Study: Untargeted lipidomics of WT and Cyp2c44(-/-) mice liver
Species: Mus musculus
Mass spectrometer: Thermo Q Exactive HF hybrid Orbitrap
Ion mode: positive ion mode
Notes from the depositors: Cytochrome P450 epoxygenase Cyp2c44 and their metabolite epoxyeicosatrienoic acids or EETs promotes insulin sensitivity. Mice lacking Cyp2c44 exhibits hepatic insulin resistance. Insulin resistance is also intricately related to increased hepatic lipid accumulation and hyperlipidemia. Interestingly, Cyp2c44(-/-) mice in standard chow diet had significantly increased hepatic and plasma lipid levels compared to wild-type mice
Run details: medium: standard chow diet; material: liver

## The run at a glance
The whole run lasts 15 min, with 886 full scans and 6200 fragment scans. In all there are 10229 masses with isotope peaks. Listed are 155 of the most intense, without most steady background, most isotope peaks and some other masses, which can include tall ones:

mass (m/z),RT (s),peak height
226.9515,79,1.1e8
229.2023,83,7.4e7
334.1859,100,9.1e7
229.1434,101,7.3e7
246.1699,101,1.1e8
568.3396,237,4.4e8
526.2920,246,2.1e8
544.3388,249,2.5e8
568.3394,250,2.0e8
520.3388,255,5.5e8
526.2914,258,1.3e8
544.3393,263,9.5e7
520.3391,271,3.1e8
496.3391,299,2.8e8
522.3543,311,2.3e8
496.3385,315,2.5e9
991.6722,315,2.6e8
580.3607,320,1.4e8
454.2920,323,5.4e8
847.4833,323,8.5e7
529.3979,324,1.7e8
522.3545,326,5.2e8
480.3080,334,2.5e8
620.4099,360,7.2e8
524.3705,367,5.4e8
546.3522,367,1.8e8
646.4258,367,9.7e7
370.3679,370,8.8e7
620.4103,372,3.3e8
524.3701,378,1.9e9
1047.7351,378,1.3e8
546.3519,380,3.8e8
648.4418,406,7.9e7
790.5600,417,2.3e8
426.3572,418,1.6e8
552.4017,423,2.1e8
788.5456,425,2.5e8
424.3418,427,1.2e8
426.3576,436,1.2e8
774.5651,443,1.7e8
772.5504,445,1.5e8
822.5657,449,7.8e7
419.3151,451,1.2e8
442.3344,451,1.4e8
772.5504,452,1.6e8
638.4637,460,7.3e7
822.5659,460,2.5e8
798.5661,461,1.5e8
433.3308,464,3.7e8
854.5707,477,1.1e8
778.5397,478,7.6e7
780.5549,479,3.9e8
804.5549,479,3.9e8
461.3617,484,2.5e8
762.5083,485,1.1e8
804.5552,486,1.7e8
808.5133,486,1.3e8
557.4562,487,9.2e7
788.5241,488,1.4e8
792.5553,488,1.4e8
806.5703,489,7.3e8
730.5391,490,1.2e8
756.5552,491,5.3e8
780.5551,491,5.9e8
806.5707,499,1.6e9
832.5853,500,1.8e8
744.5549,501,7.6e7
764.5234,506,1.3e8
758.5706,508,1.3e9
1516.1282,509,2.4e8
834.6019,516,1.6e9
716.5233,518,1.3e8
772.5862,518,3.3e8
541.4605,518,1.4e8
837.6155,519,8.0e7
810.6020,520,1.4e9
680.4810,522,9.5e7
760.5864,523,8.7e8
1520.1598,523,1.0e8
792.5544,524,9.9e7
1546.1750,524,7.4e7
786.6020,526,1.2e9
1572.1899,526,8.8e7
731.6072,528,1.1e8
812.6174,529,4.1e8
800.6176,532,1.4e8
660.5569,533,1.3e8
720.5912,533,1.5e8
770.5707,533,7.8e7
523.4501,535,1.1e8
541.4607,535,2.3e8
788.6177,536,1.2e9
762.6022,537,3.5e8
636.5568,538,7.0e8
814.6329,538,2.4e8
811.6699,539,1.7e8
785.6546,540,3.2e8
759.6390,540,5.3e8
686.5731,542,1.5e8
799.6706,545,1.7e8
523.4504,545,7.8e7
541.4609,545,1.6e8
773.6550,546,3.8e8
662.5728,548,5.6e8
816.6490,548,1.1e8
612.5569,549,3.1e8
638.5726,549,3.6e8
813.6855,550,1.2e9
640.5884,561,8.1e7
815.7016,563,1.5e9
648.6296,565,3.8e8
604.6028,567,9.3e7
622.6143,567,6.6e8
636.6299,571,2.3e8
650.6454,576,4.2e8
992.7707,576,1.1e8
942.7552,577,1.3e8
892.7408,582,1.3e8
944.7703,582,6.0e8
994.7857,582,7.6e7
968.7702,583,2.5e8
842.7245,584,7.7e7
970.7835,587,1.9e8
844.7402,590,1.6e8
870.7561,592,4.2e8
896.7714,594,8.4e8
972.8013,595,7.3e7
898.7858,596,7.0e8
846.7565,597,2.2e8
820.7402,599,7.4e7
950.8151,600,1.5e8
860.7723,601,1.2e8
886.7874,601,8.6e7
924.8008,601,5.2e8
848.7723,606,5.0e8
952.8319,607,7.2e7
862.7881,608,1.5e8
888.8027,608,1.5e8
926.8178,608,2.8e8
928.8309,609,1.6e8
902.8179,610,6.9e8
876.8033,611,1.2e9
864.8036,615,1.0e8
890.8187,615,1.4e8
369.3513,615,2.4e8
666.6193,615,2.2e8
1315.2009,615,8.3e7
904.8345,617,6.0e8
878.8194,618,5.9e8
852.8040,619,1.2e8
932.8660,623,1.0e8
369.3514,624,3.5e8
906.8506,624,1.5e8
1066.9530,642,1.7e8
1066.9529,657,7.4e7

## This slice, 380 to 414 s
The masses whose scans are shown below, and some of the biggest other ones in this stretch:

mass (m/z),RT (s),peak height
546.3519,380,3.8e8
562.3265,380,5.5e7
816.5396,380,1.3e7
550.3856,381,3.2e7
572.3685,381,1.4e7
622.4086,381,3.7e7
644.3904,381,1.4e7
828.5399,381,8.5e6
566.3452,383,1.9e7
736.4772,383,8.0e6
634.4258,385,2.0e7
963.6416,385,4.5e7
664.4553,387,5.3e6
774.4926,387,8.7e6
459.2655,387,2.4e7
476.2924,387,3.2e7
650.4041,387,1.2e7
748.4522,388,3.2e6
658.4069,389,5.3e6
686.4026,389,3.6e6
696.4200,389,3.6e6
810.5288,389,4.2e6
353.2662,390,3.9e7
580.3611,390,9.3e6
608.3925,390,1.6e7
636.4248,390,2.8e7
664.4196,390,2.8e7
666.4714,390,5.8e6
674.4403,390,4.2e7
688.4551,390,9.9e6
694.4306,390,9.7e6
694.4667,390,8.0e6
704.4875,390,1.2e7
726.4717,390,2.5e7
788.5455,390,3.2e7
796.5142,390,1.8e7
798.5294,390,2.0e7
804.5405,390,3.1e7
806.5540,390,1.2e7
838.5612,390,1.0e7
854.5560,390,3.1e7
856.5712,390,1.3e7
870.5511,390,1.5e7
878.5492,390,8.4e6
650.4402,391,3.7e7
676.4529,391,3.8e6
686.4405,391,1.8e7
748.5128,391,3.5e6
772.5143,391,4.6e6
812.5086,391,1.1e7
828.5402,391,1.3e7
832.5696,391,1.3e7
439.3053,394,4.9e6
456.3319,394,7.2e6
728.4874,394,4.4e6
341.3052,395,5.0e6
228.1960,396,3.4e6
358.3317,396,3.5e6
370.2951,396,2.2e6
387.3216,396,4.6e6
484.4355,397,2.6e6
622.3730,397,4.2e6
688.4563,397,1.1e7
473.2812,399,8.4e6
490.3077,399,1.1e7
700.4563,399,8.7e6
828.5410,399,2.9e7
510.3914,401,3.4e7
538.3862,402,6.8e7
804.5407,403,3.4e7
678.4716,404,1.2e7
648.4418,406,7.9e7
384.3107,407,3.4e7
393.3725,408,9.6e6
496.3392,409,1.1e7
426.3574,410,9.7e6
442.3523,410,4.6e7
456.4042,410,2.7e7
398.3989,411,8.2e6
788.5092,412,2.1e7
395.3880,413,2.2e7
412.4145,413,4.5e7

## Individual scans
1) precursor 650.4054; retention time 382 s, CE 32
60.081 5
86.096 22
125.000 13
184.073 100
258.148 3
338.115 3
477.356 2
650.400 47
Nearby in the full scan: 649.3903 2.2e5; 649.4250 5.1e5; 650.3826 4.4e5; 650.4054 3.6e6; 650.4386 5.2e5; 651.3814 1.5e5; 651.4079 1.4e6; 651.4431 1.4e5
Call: Lipid PC 24:2;O2 (C32H61NO10P, [M]+); chains and positions are not fixed. Estimated probability 0.95.
Peak assignments:
  60.081: C3H10N+
  86.096: C5H12N+
  125.000: C2H6O4P+
  184.073: C5H15NO4P+
  650.400: C32H61NO10P+ (precursor)

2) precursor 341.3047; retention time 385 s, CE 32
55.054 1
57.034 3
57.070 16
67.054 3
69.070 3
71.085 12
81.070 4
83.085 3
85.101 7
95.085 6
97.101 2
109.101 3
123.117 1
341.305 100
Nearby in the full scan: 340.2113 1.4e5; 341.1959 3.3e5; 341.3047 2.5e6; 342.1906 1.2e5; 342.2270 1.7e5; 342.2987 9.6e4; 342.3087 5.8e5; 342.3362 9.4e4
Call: Ion formula C21H41O3+; adduct and structure open. Estimated probability 1.00. Class: Glycerolipids. May be an in-source fragment.
Peak assignments:
  55.054: C4H7+
  57.034: C3H5O+
  57.070: C4H9+
  67.054: C5H7+
  69.070: C5H9+
  71.085: C5H11+
  81.070: C6H9+
  83.085: C6H11+
  85.101: C6H13+
  95.085: C7H11+
  97.101: C7H13+
  109.101: C8H13+
  341.305: C21H41O3+ (precursor)

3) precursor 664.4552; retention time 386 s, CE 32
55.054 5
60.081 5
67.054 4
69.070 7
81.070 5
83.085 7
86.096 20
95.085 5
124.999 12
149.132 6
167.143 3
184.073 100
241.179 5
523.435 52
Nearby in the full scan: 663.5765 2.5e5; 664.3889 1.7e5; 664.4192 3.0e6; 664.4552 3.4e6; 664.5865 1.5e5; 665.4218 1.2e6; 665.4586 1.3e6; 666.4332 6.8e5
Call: Tentative composition C34H67NO9P+. Estimated probability 0.70.
Peak assignments:
  55.054: C4H7+
  60.081: C3H10N+
  69.070: C5H9+
  81.070: C6H9+
  83.085: C6H11+
  86.096: C5H12N+
  95.085: C7H11+
  124.999: C2H6O4P+
  149.132: C11H17+
  184.073: C5H15NO4P+
  241.179: C14H25O3+
  523.435: C32H59O5+

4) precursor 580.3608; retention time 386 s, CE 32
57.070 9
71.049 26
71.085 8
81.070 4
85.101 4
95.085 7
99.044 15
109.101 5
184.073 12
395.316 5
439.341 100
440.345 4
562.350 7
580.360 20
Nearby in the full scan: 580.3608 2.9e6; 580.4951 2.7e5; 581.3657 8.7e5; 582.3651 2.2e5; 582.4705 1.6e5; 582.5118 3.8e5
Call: Ion formula C28H55NO9P+; adduct and structure open. Estimated probability 1.00. Class: Glycerophospholipids.
Peak assignments:
  57.070: C4H9+
  71.049: C4H7O+
  71.085: C5H11+
  81.070: C6H9+
  85.101: C6H13+
  95.085: C7H11+
  99.044: C5H7O2+
  109.101: C8H13+
  184.073: C5H15NO4P+
  395.316: C24H43O4+
  439.341: C26H47O5+
  562.350: C28H53NO8P+ (H2O lost)
  580.360: C28H55NO9P+ (precursor)

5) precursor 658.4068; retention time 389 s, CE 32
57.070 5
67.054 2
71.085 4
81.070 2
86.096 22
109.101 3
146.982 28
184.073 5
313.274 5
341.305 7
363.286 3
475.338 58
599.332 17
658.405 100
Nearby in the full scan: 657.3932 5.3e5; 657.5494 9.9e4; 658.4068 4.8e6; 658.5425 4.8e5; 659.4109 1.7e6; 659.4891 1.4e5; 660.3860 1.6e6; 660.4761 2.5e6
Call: Ion formula C32H62NNaO9P+; adduct and structure open. Estimated probability 0.91. Class: Glycerophospholipids. Another ion of the same compound would help confirm this.
Peak assignments:
  57.070: C4H9+
  67.054: C5H7+
  71.085: C5H11+
  81.070: C6H9+
  86.096: C5H12N+
  109.101: C8H13+
  146.982: C2H5NaO4P+
  313.274: C19H37O3+
  341.305: C21H41O3+
  363.286: C21H40NaO3+
  599.332: C29H53NaO9P+ (C3H9N lost)
  658.405: C32H62NNaO9P+ (precursor)

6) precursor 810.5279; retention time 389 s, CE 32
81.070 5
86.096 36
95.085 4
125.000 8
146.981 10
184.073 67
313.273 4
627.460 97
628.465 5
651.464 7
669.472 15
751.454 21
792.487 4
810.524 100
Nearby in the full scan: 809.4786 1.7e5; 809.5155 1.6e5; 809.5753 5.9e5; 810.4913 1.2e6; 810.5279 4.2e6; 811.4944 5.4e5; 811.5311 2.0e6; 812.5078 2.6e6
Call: Probably PS 36:2, C42H78NO10P, as [M+Na]+. Another ion of the same compound would help confirm this. Estimated probability 0.80.
Peak assignments:
  81.070: C6H9+
  86.096: C5H12N+
  95.085: C7H11+
  146.981: C2H5NaO4P+
  313.273: C19H37O3+
  651.464: C41H63O6+
  751.454: C39H69NaO10P+ (C3H9N lost)
  810.524: C42H78NNaO10P+ (precursor)

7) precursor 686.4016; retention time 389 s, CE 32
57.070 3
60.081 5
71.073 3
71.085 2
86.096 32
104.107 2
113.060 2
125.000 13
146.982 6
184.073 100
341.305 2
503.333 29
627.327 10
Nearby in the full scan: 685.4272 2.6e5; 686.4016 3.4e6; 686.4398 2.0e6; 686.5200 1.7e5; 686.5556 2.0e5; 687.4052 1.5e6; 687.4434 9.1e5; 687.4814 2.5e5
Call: Tentative composition C33H62NNaO10P+. Estimated probability 0.90. Class: Glycerophospholipids.
Peak assignments:
  60.081: C3H10N+
  86.096: C5H12N+
  146.982: C2H5NaO4P+
  627.327: C30H53NaO10P+ (C3H9N lost)

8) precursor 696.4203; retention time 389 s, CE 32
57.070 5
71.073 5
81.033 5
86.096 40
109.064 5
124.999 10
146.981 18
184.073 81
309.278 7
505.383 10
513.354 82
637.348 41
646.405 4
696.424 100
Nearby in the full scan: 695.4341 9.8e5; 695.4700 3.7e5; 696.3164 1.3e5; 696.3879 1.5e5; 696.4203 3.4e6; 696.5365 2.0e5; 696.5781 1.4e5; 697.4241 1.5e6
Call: Tentative composition C35H64NNaO9P+. Estimated probability 0.88. Class: Glycerophospholipids. Another ion of the same compound would help confirm this.
Peak assignments:
  57.070: C4H9+
  81.033: C5H5O+
  86.096: C5H12N+
  109.064: C7H9O+
  146.981: C2H5NaO4P+
  309.278: C20H37O2+
  637.348: C32H55NaO9P+ (C3H9N lost)
  696.424: C35H64NNaO9P+ (precursor)

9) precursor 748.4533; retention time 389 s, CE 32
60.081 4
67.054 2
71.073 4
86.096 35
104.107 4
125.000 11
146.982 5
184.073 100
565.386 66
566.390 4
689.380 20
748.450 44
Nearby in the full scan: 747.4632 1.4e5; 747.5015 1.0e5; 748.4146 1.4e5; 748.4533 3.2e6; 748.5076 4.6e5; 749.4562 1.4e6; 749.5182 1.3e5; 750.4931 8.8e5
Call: Precursor loses C3H9N to 689.380. Low-mass fragments fit 86.096 C5H12N+. Ranked ion formulas (unconfirmed): C39H68NNaO9P+ 0.14. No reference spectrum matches.

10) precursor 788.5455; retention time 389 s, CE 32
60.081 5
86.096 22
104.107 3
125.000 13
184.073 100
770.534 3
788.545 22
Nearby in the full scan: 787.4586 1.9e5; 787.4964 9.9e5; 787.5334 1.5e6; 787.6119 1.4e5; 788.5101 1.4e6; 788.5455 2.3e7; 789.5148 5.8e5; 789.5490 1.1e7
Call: Probably PS 36:2, C42H78NO10P, as [M+H]+. Estimated probability 0.85.
Peak assignments:
  60.081: C3H10N+
  86.096: C5H12N+
  125.000: C2H6O4P+
  184.073: C5H15NO4P+
  788.545: C42H79NO10P+ (precursor)

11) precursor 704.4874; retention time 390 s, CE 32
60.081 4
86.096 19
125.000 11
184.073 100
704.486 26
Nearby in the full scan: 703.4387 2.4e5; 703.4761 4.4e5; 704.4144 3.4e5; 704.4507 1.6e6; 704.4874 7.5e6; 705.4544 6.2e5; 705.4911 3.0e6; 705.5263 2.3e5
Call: Tentative composition C37H71NO9P+. Another ion of the same compound would help confirm this. Estimated probability 0.55.
Peak assignments:
  60.081: C3H10N+
  86.096: C5H12N+
  125.000: C2H6O4P+
  184.073: C5H15NO4P+
  704.486: C37H71NO9P+ (precursor)

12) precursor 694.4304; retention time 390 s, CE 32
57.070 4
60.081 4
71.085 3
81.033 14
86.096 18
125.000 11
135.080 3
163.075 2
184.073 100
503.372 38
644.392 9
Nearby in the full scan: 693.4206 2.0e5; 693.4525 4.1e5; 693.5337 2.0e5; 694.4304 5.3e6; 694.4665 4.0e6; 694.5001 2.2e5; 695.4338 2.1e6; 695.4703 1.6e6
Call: Ion C34H65NO11P+; neutral C34H64NO11P, RDBE 4; structure open.
Peak assignments:
  81.033: C5H5O+
  86.096: C5H12N+
  125.000: C2H6O4P+
  184.073: C5H15NO4P+
  503.372: C31H51O5+
  644.392: C33H59NO9P+

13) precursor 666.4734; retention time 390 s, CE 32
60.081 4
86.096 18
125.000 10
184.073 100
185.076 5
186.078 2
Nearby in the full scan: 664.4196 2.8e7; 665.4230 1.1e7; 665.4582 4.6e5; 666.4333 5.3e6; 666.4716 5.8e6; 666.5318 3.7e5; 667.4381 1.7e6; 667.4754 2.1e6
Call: Tentatively the lipid PC 26:0;O (C34H68NO9P, [M+H]+). Estimated probability 0.55.
Peak assignments:
  60.081: C3H10N+
  86.096: C5H12N+
  125.000: C2H6O4P+
  184.073: C5H15NO4P+

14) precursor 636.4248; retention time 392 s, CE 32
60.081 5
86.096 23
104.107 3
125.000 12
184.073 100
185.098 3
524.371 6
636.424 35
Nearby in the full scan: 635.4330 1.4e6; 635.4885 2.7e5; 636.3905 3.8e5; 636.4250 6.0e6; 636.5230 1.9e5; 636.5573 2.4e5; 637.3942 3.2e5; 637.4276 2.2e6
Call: Ion formula C32H63NO9P+; adduct and structure open. Estimated probability 0.97. Class: Glycerophospholipids. This scan alone may not settle the call.
Peak assignments:
  60.081: C3H10N+
  86.096: C5H12N+
  125.000: C2H6O4P+
  184.073: C5H15NO4P+
  524.371: C26H55NO7P+
  636.424: C32H63NO9P+ (precursor)

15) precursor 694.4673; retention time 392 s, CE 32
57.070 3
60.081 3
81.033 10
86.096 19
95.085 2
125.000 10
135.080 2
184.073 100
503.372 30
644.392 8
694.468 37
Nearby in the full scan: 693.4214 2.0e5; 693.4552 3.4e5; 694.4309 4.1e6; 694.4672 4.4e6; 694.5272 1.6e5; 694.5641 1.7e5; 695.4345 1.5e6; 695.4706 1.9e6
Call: Probably PC 27:1;O2, C35H69NO10P, as [M]+. Estimated probability 0.89. The spectrum may be mixed.
Peak assignments:
  81.033: C5H5O+
  86.096: C5H12N+
  125.000: C2H6O4P+
  184.073: C5H15NO4P+
  694.468: C35H69NO10P+ (precursor)

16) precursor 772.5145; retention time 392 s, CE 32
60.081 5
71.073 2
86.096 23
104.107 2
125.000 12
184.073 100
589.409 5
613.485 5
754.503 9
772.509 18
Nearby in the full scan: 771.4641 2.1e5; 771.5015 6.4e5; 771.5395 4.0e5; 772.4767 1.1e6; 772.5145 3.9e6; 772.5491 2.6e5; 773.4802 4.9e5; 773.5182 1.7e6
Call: Tentative composition C41H75NO10P+. Estimated probability 0.66. Class: Glycerophospholipids.
Peak assignments:
  60.081: C3H10N+
  86.096: C5H12N+
  125.000: C2H6O4P+
  184.073: C5H15NO4P+
  613.485: C39H65O5+
  754.503: C41H73NO9P+ (H2O lost)
  772.509: C41H75NO10P+ (precursor)

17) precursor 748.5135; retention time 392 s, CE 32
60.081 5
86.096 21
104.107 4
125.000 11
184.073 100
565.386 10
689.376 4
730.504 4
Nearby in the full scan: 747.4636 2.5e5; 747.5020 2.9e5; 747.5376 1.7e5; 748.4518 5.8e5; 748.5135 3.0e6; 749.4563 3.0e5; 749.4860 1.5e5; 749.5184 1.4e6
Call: Tentative composition C39H75NO10P+.
Peak assignments:
  60.081: C3H10N+
  86.096: C5H12N+
  125.000: C2H6O4P+
  184.073: C5H15NO4P+
  565.386: C29H58O8P+

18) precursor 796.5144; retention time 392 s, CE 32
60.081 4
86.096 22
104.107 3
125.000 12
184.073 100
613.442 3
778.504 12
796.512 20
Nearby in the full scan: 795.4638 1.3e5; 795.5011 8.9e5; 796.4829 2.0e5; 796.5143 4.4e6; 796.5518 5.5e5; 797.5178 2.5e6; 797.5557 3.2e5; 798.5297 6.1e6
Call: Precursor loses H2O to 778.504. Low-mass fragments fit 86.096 C5H12N+. No confident formula. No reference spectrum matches.

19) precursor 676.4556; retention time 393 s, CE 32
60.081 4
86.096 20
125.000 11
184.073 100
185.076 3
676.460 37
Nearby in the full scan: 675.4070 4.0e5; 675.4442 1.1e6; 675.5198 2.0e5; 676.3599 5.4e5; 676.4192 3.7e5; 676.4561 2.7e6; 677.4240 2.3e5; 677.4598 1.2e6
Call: Tentative composition C35H67NO9P+.
Peak assignments:
  60.081: C3H10N+
  86.096: C5H12N+
  125.000: C2H6O4P+
  184.073: C5H15NO4P+
  676.460: C35H67NO9P+ (precursor)

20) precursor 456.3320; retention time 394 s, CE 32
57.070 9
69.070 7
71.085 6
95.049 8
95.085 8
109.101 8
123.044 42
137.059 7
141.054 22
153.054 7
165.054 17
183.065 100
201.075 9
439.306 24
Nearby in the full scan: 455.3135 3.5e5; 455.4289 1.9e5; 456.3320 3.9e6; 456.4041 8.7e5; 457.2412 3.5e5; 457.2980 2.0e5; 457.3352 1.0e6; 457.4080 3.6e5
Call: Ion C25H46NO6+, likely [M+NH4]+ of C25H42O6; structure open. Estimated probability 0.96.
Peak assignments:
  57.070: C4H9+
  69.070: C5H9+
  71.085: C5H11+
  95.049: C6H7O+
  95.085: C7H11+
  109.101: C8H13+
  123.044: C7H7O2+
  137.059: C8H9O2+
  141.054: C7H9O3+
  153.054: C8H9O3+
  165.054: C9H9O3+
  183.065: C9H11O4+
  201.075: C9H13O5+
  439.306: C25H43O6+ (NH3 lost)

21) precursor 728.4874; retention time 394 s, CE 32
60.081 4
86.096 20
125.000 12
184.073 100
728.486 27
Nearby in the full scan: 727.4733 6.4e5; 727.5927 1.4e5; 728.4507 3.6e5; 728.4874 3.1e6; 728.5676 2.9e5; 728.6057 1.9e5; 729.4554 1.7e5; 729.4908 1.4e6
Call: Low-mass fragments fit 86.096 C5H12N+. Ranked ion formulas (unconfirmed): C39H71NO9P+ 0.50. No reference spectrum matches.

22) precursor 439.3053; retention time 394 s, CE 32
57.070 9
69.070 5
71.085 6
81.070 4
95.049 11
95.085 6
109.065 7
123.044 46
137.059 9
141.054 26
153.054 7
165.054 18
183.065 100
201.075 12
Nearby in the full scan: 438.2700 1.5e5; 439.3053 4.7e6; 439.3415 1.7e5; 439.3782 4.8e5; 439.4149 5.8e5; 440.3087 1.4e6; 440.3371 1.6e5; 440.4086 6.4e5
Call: Comes out with scan 20, and together they fit one molecule, C25H42O6, as [M+NH4]+ there and [M+H]+ here. So this ion is probably C25H43O6+.
Peak assignments:
  57.070: C4H9+
  69.070: C5H9+
  71.085: C5H11+
  81.070: C6H9+
  95.049: C6H7O+
  95.085: C7H11+
  109.065: C7H9O+
  123.044: C7H7O2+
  137.059: C8H9O2+
  141.054: C7H9O3+
  153.054: C8H9O3+
  165.054: C9H9O3+
  183.065: C9H11O4+
  201.075: C9H13O5+

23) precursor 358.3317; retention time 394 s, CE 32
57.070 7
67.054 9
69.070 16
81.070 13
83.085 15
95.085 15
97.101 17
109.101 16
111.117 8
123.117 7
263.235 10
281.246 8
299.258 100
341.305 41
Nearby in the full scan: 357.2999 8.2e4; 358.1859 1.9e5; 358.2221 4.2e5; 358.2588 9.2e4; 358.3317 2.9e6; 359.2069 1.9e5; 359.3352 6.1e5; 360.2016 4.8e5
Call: Ion formula C21H44NO3+; adduct and structure open. Estimated probability 0.97.
Peak assignments:
  57.070: C4H9+
  67.054: C5H7+
  69.070: C5H9+
  81.070: C6H9+
  83.085: C6H11+
  95.085: C7H11+
  97.101: C7H13+
  109.101: C8H13+
  111.117: C8H15+
  263.235: C18H31O+
  281.246: C18H33O2+
  299.258: C18H35O3+ (C3H9N lost)
  341.305: C21H41O3+ (NH3 lost)

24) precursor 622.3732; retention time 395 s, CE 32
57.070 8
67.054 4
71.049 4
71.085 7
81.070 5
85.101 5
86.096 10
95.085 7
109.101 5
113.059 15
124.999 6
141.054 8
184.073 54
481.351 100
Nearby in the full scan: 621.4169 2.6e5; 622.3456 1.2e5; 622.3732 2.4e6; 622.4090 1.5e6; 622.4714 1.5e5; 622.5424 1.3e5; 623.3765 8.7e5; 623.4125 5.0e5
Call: Ion formula C30H57NO10P+; adduct and structure open. Estimated probability 0.92. Class: Glycerophospholipids.
Peak assignments:
  57.070: C4H9+
  67.054: C5H7+
  71.085: C5H11+
  81.070: C6H9+
  85.101: C6H13+
  86.096: C5H12N+
  95.085: C7H11+
  109.101: C8H13+
  113.059: C6H9O2+
  124.999: C2H6O4P+
  141.054: C7H9O3+
  184.073: C5H15NO4P+
  481.351: C28H49O6+

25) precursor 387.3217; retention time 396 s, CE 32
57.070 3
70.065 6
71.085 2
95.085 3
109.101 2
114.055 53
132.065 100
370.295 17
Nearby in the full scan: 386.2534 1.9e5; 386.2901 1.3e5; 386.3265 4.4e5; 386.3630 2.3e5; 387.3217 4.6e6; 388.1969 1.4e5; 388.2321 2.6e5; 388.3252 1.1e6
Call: Ion C21H43N2O4+, likely [M+NH4]+ of C21H39NO4; structure open. Estimated probability 0.85.
Peak assignments:
  70.065: C4H8N+
  114.055: C5H8NO2+
  132.065: C5H10NO3+
  370.295: C21H40NO4+ (NH3 lost)

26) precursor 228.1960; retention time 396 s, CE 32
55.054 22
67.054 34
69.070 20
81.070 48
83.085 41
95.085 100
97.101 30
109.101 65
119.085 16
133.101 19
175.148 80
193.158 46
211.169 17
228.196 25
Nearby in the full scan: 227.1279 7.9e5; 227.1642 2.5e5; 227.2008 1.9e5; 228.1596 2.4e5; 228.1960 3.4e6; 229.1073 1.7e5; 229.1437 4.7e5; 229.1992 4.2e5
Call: Ion formula C13H26NO2+; adduct and structure open. Estimated probability 1.00. Class: Fatty Acyls.
Peak assignments:
  55.054: C4H7+
  67.054: C5H7+
  69.070: C5H9+
  81.070: C6H9+
  83.085: C6H11+
  95.085: C7H11+
  97.101: C7H13+
  109.101: C8H13+
  119.085: C9H11+
  133.101: C10H13+
  175.148: C13H19+ (2 H2O + NH3 lost)
  193.158: C13H21O+ (H2O + NH3 lost)
  211.169: C13H23O2+ (NH3 lost)
  228.196: C13H26NO2+ (precursor)

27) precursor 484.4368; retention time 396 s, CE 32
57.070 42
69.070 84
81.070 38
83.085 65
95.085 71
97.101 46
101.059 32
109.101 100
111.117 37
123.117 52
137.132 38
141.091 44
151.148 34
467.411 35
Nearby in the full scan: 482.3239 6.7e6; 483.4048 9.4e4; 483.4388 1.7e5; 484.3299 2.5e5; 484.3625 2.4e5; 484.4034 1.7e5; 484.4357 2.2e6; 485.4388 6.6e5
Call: Level 4: C29H58NO4+.
Peak assignments:
  57.070: C4H9+
  69.070: C5H9+
  81.070: C6H9+
  83.085: C6H11+
  95.085: C7H11+
  97.101: C7H13+
  101.059: C5H9O2+
  109.101: C8H13+
  111.117: C8H15+
  137.132: C10H17+
  141.091: C8H13O2+
  151.148: C11H19+
  467.411: C29H55O4+ (NH3 lost)

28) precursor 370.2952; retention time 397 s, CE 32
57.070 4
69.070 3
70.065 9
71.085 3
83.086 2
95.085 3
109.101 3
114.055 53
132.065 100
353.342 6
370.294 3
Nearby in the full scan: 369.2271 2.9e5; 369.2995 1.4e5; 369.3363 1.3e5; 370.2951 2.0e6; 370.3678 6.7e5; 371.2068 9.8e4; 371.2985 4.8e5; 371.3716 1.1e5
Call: Appears at about the same time as scan 25, and together they fit one molecule, C21H39NO4, as [M+NH4]+ there and [M+H]+ here. That would make the ion C21H40NO4+.
Peak assignments:
  57.070: C4H9+
  69.070: C5H9+
  71.085: C5H11+
  83.086: C6H11+
  95.085: C7H11+
  109.101: C8H13+
  114.055: C5H8NO2+
  132.065: C5H10NO3+
  370.294: C21H40NO4+ (precursor)

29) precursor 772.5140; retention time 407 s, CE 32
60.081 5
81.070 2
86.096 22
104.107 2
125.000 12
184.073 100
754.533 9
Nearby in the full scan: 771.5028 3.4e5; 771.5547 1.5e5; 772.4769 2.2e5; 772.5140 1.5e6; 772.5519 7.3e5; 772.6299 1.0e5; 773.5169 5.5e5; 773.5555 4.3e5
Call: Tentative composition C41H75NO10P+. Estimated probability 0.66. Class: Glycerophospholipids.
Peak assignments:
  60.081: C3H10N+
  86.096: C5H12N+
  125.000: C2H6O4P+
  184.073: C5H15NO4P+

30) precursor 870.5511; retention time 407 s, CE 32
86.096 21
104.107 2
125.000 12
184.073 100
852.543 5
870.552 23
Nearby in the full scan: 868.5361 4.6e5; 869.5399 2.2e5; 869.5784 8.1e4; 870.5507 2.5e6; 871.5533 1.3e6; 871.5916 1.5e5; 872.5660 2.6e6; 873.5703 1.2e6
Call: Tentative composition C46H81NO12P+. Estimated probability 0.76. Class: Glycerophospholipids.
Peak assignments:
  86.096: C5H12N+
  125.000: C2H6O4P+
  184.073: C5H15NO4P+
  852.543: C46H79NO11P+ (H2O lost)
  870.552: C46H81NO12P+ (precursor)
Ranked candidates:
  CCCCCC(O)C=CC1C(=O)CC(O)C1CCCCCCC(=O)OC(COC(=O)CCCCCCCCc1oc(CCC)c(C)c1C)COP(=O)(O)OCC[N+](C)(C)C as [M+H]+ 15%
  CCCCCC(O)C=CC1C(=O)CC(O)C1CCCCCCC(=O)OCC(COP(=O)(O)OCC[N+](C)(C)C)OC(=O)CCCCCCCCc1oc(CCC)c(C)c1C as [M+H]+ 8%
  CCC=CCC(C=CC1C2CC(OO2)C1CC=CCCCC(=O)OC(COC(=O)CCCCCCCC=CCCCCCCCC)COP(=O)([O-])OCC[N+](C)(C)C)OO as [M+H]+ 3%
  not listed 74%

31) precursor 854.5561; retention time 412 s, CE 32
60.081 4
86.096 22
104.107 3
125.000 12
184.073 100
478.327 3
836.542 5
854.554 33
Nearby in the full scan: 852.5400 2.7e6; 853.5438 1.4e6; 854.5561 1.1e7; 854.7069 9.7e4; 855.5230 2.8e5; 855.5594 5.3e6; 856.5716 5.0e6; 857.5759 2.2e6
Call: Tentatively the lipid PC 38:6;O3 (C46H80NO11P, [M+H]+). Estimated probability 0.64.
Peak assignments:
  60.081: C3H10N+
  86.096: C5H12N+
  125.000: C2H6O4P+
  184.073: C5H15NO4P+
  836.542: C46H79NO10P+ (H2O lost)
  854.554: C46H81NO11P+ (precursor)

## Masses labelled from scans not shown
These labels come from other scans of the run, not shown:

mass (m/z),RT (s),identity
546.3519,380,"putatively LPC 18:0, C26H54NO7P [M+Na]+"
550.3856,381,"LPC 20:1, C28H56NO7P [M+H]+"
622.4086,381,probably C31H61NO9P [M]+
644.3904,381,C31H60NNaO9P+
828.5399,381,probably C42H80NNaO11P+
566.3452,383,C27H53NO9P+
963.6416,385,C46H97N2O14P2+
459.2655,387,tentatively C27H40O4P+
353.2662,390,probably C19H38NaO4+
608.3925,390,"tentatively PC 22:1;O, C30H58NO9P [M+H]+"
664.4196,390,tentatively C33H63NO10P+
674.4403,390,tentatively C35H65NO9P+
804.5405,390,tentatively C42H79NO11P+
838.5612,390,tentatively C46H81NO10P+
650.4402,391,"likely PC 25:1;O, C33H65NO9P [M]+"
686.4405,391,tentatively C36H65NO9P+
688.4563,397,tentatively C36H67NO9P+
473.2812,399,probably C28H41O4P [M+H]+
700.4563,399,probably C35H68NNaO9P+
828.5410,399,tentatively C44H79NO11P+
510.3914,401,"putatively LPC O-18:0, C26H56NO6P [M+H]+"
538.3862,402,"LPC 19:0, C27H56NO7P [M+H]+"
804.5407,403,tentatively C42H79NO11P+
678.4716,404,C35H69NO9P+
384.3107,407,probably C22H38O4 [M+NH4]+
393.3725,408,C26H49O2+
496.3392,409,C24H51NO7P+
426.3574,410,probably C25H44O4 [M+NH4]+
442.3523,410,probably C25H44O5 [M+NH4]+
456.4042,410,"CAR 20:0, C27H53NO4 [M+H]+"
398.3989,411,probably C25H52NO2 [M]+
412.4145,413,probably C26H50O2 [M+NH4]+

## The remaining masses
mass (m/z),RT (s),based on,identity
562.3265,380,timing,probably [M+K]+ of the molecule that gives 546.3519 (putatively LPC 18:0)
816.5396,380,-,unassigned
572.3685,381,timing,probably [M+Na]+ of the molecule that gives 550.3856 (LPC 20:1)
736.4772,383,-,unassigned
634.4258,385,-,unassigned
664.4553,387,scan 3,tentatively C34H67NO9P+
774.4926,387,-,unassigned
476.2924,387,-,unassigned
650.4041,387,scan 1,"PC 24:2;O2, C32H61NO10P [M]+"
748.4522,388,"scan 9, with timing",probably [M+2Na-H]+ of the molecule that gives 704.4875 (tentatively C37H70NO9P)
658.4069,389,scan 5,probably C32H62NNaO9P+
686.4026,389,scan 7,tentatively C33H62NNaO10P+
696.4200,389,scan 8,tentatively C35H64NNaO9P+
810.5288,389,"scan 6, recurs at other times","likely PS 36:2, C42H78NO10P [M+Na]+ (perhaps background, or a peak's tail)"
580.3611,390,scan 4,C28H55NO9P+
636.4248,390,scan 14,probably C32H63NO9P+
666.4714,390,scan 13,"tentatively PC 26:0;O, C34H68NO9P [M+H]+"
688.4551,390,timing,probably [M+Na]+ of the molecule that gives 666.4714 (tentatively PC 26:0;O)
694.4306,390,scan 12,C34H65NO11P+
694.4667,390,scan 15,"likely PC 27:1;O2, C35H69NO10P [M]+ (the spectrum may be mixed)"
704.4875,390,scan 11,"tentatively C37H71NO9P+, which with 726.4717 and 748.4522 fits [M+H]+ of C37H70NO9P"
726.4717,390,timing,probably [M+Na]+ of the molecule that gives 704.4875 (tentatively C37H70NO9P)
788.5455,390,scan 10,"likely PS 36:2, C42H78NO10P [M+H]+"
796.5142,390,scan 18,unassigned
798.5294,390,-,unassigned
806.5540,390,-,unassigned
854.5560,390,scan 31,"tentatively PC 38:6;O3, C46H80NO11P [M+H]+"
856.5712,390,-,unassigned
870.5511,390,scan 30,tentatively C46H81NO12P+
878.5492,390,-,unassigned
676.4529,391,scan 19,tentatively C35H67NO9P+
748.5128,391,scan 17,tentatively C39H75NO10P+
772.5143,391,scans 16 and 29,tentatively C41H75NO10P+
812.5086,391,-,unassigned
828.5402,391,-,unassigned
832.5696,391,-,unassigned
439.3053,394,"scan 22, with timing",probably [M+H]+ of the molecule that gives 456.3319 (C25H42O6)
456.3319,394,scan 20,probably C25H42O6 [M+NH4]+
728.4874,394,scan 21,unassigned
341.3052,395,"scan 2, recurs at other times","C21H41O3+ (perhaps background, or a peak's tail)"
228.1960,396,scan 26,C13H26NO2+
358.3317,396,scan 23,C21H44NO3+
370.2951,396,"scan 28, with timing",probably [M+H]+ of the molecule that gives 387.3216 (C21H39NO4)
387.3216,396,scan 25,probably C21H39NO4 [M+NH4]+
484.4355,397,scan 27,C29H58NO4+
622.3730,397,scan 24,C30H57NO10P+
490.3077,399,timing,probably [M+NH4]+ of the molecule that gives 473.2812 (C28H41O4P)
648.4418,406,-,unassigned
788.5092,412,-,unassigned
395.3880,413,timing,probably [M+H]+ of the molecule that gives 412.4145 (C26H50O2)

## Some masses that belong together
- At 380 s, 2 masses probably come from one molecule, putatively LPC 18:0 (C26H54NO7P): 546.3519 [M+Na]+ and 562.3265 [M+K]+.
- At 381 s, 2 masses probably come from one molecule, LPC 20:1 (C28H56NO7P): 550.3856 [M+H]+ and 572.3685 [M+Na]+.
- At 390 s, 2 masses probably come from one molecule, tentatively PC 26:0;O (C34H68NO9P): 666.4714 [M+H]+ and 688.4551 [M+Na]+.
- At 390 s, 3 masses probably come from one molecule, C37H70NO9P: 704.4875 [M+H]+, 726.4717 [M+Na]+ and 748.4522 [M+2Na-H]+.
- At 394 s, 2 masses probably come from one molecule, C25H42O6: 456.3319 [M+NH4]+ and 439.3053 [M+H]+.
- At 396 s, 2 masses probably come from one molecule, C21H39NO4: 387.3216 [M+NH4]+ and 370.2951 [M+H]+.
- At 399 s, 2 masses probably come from one molecule, C28H41O4P: 473.2812 [M+H]+ and 490.3077 [M+NH4]+.
- At 413 s, 2 masses probably come from one molecule, C26H50O2: 412.4145 [M+NH4]+ and 395.3880 [M+H]+.